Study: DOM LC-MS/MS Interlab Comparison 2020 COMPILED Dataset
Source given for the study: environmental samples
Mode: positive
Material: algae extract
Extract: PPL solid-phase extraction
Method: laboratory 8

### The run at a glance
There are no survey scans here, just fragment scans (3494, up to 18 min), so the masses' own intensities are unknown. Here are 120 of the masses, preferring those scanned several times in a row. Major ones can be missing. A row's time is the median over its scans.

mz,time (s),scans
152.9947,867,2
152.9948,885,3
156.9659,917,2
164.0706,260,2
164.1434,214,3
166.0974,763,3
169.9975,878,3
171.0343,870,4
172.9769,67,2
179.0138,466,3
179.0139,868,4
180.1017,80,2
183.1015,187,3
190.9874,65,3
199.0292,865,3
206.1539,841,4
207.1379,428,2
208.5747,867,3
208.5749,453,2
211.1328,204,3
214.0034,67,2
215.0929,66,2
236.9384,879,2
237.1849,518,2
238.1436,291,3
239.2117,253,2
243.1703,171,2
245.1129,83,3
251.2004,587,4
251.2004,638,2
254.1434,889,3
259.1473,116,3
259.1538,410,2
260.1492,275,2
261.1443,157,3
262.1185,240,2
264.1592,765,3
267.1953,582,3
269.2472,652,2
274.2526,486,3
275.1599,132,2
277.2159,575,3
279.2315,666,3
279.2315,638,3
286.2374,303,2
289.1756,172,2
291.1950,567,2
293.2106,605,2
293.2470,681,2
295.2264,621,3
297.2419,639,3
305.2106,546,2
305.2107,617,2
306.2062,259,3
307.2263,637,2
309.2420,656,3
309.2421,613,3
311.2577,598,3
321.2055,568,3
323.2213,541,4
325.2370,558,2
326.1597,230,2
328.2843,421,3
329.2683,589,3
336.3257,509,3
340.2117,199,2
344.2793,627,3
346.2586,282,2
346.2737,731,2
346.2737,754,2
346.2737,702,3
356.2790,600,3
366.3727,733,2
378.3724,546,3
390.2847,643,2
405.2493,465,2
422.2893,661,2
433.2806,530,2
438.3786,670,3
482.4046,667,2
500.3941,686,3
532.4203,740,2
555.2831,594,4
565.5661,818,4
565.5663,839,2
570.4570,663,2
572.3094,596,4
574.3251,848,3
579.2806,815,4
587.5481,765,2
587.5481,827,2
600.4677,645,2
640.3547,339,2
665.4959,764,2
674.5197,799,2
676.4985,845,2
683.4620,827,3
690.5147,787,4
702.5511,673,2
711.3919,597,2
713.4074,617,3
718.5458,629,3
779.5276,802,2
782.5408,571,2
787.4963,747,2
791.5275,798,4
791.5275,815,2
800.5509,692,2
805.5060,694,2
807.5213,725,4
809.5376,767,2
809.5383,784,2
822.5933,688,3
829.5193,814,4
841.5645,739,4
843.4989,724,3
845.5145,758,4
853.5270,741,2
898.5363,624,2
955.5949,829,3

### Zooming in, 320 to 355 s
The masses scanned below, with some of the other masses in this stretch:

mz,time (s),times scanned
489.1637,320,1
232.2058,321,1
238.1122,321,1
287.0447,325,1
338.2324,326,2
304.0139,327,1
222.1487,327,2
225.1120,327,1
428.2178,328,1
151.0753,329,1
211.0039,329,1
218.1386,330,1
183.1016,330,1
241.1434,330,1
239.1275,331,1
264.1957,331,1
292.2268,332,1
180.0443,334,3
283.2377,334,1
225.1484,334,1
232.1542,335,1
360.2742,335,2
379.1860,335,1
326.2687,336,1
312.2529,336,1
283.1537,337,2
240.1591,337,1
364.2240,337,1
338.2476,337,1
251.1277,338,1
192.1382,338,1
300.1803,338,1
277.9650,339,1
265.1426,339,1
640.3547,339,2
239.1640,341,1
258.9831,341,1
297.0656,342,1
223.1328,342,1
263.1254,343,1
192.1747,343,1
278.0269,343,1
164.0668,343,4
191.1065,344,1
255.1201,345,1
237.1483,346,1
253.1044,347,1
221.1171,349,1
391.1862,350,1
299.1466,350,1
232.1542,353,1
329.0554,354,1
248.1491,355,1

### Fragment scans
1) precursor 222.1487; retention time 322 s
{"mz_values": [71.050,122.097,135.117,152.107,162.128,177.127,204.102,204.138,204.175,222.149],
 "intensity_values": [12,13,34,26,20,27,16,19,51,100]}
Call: Composition C13H20NO2+; not identified further.
Peaks: 71.050 C4H7O+; 122.097 C8H12N+; 135.117 C10H15+; 152.107 C9H14NO+; 162.128 C11H16N+; 177.127 C12H17O+; 204.138 C13H18NO+; 222.149 precursor

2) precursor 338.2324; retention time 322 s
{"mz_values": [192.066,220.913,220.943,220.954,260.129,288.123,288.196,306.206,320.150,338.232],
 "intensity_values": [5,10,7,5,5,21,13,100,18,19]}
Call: Ion formula probably C19H32NO4+. Another ion of the same compound would help confirm this.
Peaks: 288.196 C18H26NO2+; 306.206 C18H28NO3+; 338.232 precursor

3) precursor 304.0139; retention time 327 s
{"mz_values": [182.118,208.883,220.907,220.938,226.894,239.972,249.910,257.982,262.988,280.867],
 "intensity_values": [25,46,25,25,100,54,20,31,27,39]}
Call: Reads as inorganic or metal-containing ion.

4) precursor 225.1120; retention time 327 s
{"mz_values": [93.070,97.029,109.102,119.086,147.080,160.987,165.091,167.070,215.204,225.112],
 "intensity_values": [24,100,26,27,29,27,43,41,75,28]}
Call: Composition C12H17O4+; not identified further.
Peaks: 93.070 C7H9+; 97.029 C5H5O2+; 109.102 C8H13+; 119.086 C9H11+; 147.080 C10H11O+; 165.091 C10H13O2+; 167.070 C9H11O3+; 225.112 precursor

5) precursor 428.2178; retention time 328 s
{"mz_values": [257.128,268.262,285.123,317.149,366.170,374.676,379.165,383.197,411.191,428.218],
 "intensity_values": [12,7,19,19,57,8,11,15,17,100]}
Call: Composition C23H30N3O5+; not identified further.
Peaks: 366.170 C22H24NO4+; 379.165 C22H23N2O4+; 383.197 C22H27N2O4+; 411.191 C23H27N2O5+; 428.218 precursor

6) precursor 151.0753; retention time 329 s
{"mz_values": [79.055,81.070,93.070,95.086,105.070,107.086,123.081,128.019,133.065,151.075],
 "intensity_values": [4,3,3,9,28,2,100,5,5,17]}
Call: Composition C9H11O2+; not identified further.
Peaks: 95.086 C7H11+; 105.070 C8H9+; 123.081 C8H11O+; 133.065 C9H9O+; 151.075 precursor

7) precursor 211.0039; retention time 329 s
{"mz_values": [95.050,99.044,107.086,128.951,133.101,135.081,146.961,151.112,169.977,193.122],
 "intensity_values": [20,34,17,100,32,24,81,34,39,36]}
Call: Reads as iron adduct ion (FeC6H9N3O2+).

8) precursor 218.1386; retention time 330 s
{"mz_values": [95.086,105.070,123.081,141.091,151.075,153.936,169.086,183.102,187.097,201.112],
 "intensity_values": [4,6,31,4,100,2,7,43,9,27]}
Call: Composition C10H20NO4+; not identified further.
Peaks: 105.070 C8H9+; 123.081 C8H11O+; 141.091 C8H13O2+; 151.075 C9H11O2+; 169.086 C9H13O3+; 183.102 C10H15O3+; 187.097 C9H15O4+; 201.112 C10H17O4+

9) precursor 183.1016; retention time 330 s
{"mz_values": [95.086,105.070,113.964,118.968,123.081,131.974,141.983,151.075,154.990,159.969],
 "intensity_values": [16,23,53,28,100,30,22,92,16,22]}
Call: Composition C10H15O3+; not identified further. A better scan would help confirm this.
Peaks: 95.086 C7H11+; 105.070 C8H9+; 123.081 C8H11O+; 151.075 C9H11O2+

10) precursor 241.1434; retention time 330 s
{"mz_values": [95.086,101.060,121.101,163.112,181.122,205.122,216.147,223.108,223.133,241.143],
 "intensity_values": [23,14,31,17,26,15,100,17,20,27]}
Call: C13H21O4+; most likely C13H20O4 as [M+H]+. No structure assigned.
Peaks: 95.086 C7H11+; 101.060 C5H9O2+; 121.101 C9H13+; 163.112 C11H15O+; 181.122 C11H17O2+; 205.122 C13H17O2+; 223.133 C13H19O3+; 241.143 precursor

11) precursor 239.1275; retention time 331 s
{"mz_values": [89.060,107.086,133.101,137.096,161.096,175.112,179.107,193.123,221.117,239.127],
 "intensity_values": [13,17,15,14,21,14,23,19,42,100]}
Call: C13H19O4+; most likely C13H18O4 as [M+H]+. No structure assigned.
Peaks: 89.060 C4H9O2+; 107.086 C8H11+; 133.101 C10H13+; 137.096 C9H13O+; 161.096 C11H13O+; 175.112 C12H15O+; 179.107 C11H15O2+; 193.123 C12H17O2+; 221.117 C13H17O3+; 239.127 precursor

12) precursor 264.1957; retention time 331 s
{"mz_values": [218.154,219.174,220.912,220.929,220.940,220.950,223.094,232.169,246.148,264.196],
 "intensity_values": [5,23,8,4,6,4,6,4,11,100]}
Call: Ion formula probably C16H26NO2+.

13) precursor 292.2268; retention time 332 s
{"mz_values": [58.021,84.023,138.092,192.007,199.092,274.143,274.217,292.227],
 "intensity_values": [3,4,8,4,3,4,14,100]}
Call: Composition C18H30NO2+; not identified further.
Peaks: 138.092 C8H12NO+; 274.217 C18H28NO+; 292.227 precursor
Candidates for C18H29NO2 [M+H]+, with the chance of each: N-[4-(2-hydroxyethyl)phenyl]decanamide, CCCCCCCCCC(=O)Nc1ccc(CCO)cc1: 0.09; N-[2-(4-hydroxyphenyl)ethyl]decanamide, CCCCCCCCCC(=O)NCCc1ccc(O)cc1: 0.07; none of these: 0.84

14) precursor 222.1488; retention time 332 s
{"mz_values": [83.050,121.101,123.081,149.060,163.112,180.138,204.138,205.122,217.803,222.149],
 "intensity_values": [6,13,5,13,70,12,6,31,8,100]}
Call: Composition C13H20NO2+; not identified further.
Peaks: 83.050 C5H7O+; 121.101 C9H13+; 123.081 C8H11O+; 149.060 C9H9O2+; 163.112 C11H15O+; 180.138 C11H18NO+; 204.138 C13H18NO+; 205.122 C13H17O2+; 222.149 precursor

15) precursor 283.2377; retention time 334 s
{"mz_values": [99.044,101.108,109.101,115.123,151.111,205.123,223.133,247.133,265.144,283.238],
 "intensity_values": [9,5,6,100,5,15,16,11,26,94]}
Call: Ion formula probably C16H31N2O2+. Another ion of the same compound would help confirm this.
Peaks: 99.044 C5H7O2+; 101.108 C5H13N2+; 109.101 C8H13+; 115.123 C6H15N2+; 151.111 C10H15O+; 283.238 precursor

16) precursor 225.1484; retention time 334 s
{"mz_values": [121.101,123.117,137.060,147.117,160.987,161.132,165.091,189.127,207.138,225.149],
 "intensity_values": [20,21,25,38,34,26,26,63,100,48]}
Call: Composition C13H21O3+; not identified further.
Peaks: 121.101 C9H13+; 123.117 C9H15+; 137.060 C8H9O2+; 147.117 C11H15+; 161.132 C12H17+; 165.091 C10H13O2+; 189.127 C13H17O+; 207.138 C13H19O2+; 225.149 precursor

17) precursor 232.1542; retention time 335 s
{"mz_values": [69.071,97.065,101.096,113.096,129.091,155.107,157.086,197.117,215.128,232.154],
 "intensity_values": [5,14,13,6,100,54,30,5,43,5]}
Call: Composition C11H22NO4+; not identified further.
Peaks: 69.071 C5H9+; 97.065 C6H9O+; 101.096 C6H13O+; 113.096 C7H13O+; 129.091 C7H13O2+; 155.107 C9H15O2+; 157.086 C8H13O3+; 197.117 C11H17O3+; 215.128 C11H19O4+; 232.154 precursor

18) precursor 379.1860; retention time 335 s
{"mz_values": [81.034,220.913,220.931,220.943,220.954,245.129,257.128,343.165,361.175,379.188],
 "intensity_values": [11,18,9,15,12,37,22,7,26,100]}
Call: C19H27N2O6+; most likely C19H26N2O6 as [M+H]+. No structure assigned.
Peaks: 81.034 C5H5O+; 245.129 C14H17N2O2+; 257.128 C15H17N2O2+; 343.165 C19H23N2O4+; 361.175 C19H25N2O5+; 379.188 precursor
Candidates for C19H26N2O6 [M+H]+, with the chance of each: Cc1cc2c3c(c1C)C(C)CCn3c(=O)c(=O)n2CC(O)C(O)C(O)CO: 0.31; none of these: 0.69

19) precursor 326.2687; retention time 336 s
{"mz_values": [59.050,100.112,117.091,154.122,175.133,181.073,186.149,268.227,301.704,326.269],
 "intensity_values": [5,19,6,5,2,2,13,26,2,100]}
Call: Composition C19H36NO3+; not identified further.
Peaks: 59.050 C3H7O+; 100.112 C6H14N+; 117.091 C6H13O2+; 154.122 C9H16NO+; 175.133 C9H19O3+; 186.149 C10H20NO2+; 268.227 C16H30NO2+; 326.269 precursor

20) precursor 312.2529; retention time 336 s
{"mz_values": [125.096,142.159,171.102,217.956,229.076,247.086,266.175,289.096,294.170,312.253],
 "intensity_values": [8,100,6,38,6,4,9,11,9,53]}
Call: Ion formula probably C18H34NO3+.
Peaks: 125.096 C8H13O+; 142.159 C9H20N+; 171.102 C9H15O3+; 312.253 precursor

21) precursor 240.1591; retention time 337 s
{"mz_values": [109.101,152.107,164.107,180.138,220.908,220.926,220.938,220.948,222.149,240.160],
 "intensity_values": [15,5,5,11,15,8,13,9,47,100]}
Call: Composition C13H22NO3+; not identified further.
Peaks: 109.101 C8H13+; 152.107 C9H14NO+; 164.107 C10H14NO+; 180.138 C11H18NO+; 222.149 C13H20NO2+; 240.160 precursor

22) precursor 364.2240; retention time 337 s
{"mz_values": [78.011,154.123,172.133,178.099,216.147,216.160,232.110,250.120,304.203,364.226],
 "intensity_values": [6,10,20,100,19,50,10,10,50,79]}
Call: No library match. Candidate ion formulas, none certain: C17H35NO5P+, score 0.15. Losses from the precursor: C2H4O2 to 304.203. Small ions: 172.133 C9H18NO2+, 154.123 C9H16NO+.

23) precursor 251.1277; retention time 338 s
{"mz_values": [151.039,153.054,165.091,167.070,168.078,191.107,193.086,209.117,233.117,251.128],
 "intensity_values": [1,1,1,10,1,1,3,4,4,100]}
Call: C14H19O4+; most likely C14H18O4 as [M+H]+. No structure assigned.
Peaks: 151.039 C8H7O3+; 153.054 C8H9O3+; 165.091 C10H13O2+; 167.070 C9H11O3+; 191.107 C12H15O2+; 193.086 C11H13O3+; 209.117 C12H17O3+; 233.117 C14H17O3+; 251.128 precursor

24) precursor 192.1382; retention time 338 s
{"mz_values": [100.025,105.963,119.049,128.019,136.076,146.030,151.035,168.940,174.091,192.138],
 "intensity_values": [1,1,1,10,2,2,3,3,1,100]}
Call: Composition C12H18NO+; not identified further. A better scan would help confirm this.

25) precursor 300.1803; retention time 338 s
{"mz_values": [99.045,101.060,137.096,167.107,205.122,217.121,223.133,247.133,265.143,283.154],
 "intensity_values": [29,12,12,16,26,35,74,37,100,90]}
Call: Composition C15H26NO5+; not identified further.
Peaks: 99.045 C5H7O2+; 101.060 C5H9O2+; 137.096 C9H13O+; 167.107 C10H15O2+; 205.122 C13H17O2+; 223.133 C13H19O3+; 247.133 C15H19O3+; 265.143 C15H21O4+; 283.154 C15H23O5+

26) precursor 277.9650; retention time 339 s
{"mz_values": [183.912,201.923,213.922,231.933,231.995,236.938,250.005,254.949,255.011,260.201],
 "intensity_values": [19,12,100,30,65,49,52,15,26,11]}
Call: Reads as inorganic or metal-containing ion.

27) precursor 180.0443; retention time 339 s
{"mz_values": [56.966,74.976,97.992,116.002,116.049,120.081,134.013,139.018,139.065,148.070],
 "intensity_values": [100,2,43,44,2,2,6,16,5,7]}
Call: Reads as calcium adduct ion (CaC6H10N3O+).

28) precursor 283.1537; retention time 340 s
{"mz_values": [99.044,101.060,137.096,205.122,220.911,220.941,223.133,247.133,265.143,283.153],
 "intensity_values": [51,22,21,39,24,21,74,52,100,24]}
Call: Composition C15H23O5+; not identified further.
Peaks: 99.044 C5H7O2+; 101.060 C5H9O2+; 137.096 C9H13O+; 205.122 C13H17O2+; 223.133 C13H19O3+; 247.133 C15H19O3+; 265.143 C15H21O4+; 283.153 precursor
Candidates for C15H22O5 [M+H]+, with the chance of each: CC1CCC2C3(COC4OC5(C)CCC1C42OO5)CO3: 0.20; C=C1C(OO)OC2OC3(C)CCC4C(C)CCC1C24O3: 0.15; artemisinin, CC1CCC2C(C)C(=O)OC3OC4(C)CCC1C32OO4: 0.13; none of these: 0.52

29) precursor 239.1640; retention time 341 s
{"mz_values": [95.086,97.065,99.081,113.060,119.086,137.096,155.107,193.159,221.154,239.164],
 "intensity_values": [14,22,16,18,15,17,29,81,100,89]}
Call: Composition C14H23O3+; not identified further.
Peaks: 95.086 C7H11+; 97.065 C6H9O+; 99.081 C6H11O+; 113.060 C6H9O2+; 119.086 C9H11+; 137.096 C9H13O+; 155.107 C9H15O2+; 193.159 C13H21O+; 221.154 C14H21O2+; 239.164 precursor

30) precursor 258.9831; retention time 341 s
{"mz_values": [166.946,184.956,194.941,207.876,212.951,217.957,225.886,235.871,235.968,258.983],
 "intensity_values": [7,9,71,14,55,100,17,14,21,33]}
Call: Reads as inorganic or metal-containing ion.

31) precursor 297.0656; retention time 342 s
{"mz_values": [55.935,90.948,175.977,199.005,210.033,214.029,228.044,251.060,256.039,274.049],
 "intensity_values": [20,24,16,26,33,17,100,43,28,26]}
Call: Reads as iron adduct ion (FeC12H19NO4+).

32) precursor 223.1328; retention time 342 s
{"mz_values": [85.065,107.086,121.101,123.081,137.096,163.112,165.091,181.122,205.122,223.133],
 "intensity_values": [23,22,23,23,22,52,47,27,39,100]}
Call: Composition C13H19O3+; not identified further.
Peaks: 85.065 C5H9O+; 107.086 C8H11+; 121.101 C9H13+; 123.081 C8H11O+; 137.096 C9H13O+; 163.112 C11H15O+; 165.091 C10H13O2+; 181.122 C11H17O2+; 205.122 C13H17O2+; 223.133 precursor

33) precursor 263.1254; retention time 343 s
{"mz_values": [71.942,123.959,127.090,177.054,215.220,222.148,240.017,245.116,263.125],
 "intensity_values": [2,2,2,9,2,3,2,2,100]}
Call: Ion formula probably C13H20NaO4+. Another ion of the same compound would help confirm this.

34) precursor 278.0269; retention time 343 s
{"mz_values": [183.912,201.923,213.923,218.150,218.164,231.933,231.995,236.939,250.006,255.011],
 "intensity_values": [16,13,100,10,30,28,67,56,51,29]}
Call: Reads as inorganic or metal-containing ion.

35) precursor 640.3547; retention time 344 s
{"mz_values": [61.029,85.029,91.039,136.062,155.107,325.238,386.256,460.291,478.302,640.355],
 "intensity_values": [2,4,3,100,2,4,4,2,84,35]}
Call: Ion formula probably C30H50N5O10+.
Peaks: 85.029 C4H5O2+; 136.062 C5H6N5+; 325.238 C19H33O4+; 386.256 C21H32N5O2+; 640.355 precursor

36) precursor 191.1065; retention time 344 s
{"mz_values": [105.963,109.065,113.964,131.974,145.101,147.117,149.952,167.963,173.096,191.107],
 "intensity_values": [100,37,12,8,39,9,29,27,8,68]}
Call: Ion formula probably C12H15O2+. Much of the strong signal is not assigned to this ion.

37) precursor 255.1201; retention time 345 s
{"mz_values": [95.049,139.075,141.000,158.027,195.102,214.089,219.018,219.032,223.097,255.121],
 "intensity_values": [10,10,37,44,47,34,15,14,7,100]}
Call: Composition C11H20NaO5+; not identified further. Another ion of the same compound would help confirm this.

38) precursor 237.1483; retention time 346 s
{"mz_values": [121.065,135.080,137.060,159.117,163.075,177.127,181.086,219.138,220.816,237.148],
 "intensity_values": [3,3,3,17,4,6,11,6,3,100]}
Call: Composition C14H21O3+; not identified further.
Peaks: 121.065 C8H9O+; 135.080 C9H11O+; 137.060 C8H9O2+; 159.117 C12H15+; 163.075 C10H11O2+; 177.127 C12H17O+; 181.086 C10H13O3+; 219.138 C14H19O2+; 237.148 precursor

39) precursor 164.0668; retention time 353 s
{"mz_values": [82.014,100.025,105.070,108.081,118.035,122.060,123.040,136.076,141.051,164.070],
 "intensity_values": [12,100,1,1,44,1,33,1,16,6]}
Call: Reads as magnesium adduct ion (MgC6H10N3O+).

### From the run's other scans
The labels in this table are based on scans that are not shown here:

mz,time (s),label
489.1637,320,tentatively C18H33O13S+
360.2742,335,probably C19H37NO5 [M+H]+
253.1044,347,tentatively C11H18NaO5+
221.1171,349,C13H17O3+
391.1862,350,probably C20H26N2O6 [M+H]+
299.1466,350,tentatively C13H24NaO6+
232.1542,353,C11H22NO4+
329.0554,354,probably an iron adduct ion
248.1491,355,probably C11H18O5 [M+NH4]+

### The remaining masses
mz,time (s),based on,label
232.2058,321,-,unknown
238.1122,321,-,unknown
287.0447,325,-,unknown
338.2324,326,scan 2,tentatively C19H32NO4+
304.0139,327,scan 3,probably an inorganic or metal-containing ion
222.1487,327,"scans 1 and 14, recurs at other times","C13H20NO2+ (perhaps background, or a peak's tail)"
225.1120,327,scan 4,C12H17O4+
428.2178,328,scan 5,C23H30N3O5+
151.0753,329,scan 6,C9H11O2+
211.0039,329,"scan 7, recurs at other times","probably an iron adduct ion (perhaps background, or a peak's tail)"
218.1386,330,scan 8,C10H20NO4+
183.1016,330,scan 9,probably C10H15O3+
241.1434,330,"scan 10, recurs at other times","probably C13H20O4 [M+H]+ (perhaps background, or a peak's tail)"
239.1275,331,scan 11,probably C13H18O4 [M+H]+
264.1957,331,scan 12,tentatively C16H26NO2+
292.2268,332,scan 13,C18H30NO2+
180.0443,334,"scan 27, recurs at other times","probably a calcium adduct ion (perhaps background, or a peak's tail)"
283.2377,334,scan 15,tentatively C16H31N2O2+
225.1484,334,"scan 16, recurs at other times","C13H21O3+ (perhaps background, or a peak's tail)"
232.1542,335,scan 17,C11H22NO4+
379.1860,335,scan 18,probably C19H26N2O6 [M+H]+
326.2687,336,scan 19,C19H36NO3+
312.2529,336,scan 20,tentatively C18H34NO3+
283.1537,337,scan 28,C15H23O5+
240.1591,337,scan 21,C13H22NO3+
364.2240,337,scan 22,unknown
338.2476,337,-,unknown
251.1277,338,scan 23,probably C14H18O4 [M+H]+
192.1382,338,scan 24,probably C12H18NO+
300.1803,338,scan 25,C15H26NO5+
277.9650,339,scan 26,probably an inorganic or metal-containing ion
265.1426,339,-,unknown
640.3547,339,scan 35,tentatively C30H50N5O10+
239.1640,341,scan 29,C14H23O3+
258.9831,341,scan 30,probably an inorganic or metal-containing ion
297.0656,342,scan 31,probably an iron adduct ion
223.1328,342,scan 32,C13H19O3+
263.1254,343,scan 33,tentatively C13H20NaO4+
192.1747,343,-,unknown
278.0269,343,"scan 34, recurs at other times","probably an inorganic or metal-containing ion (perhaps background, or a peak's tail)"
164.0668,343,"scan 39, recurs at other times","probably a magnesium adduct ion (perhaps background, or a peak's tail)"
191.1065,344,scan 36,tentatively C12H15O2+ (the spectrum may be mixed)
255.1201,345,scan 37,probably C11H20NaO5+
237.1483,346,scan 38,C14H21O3+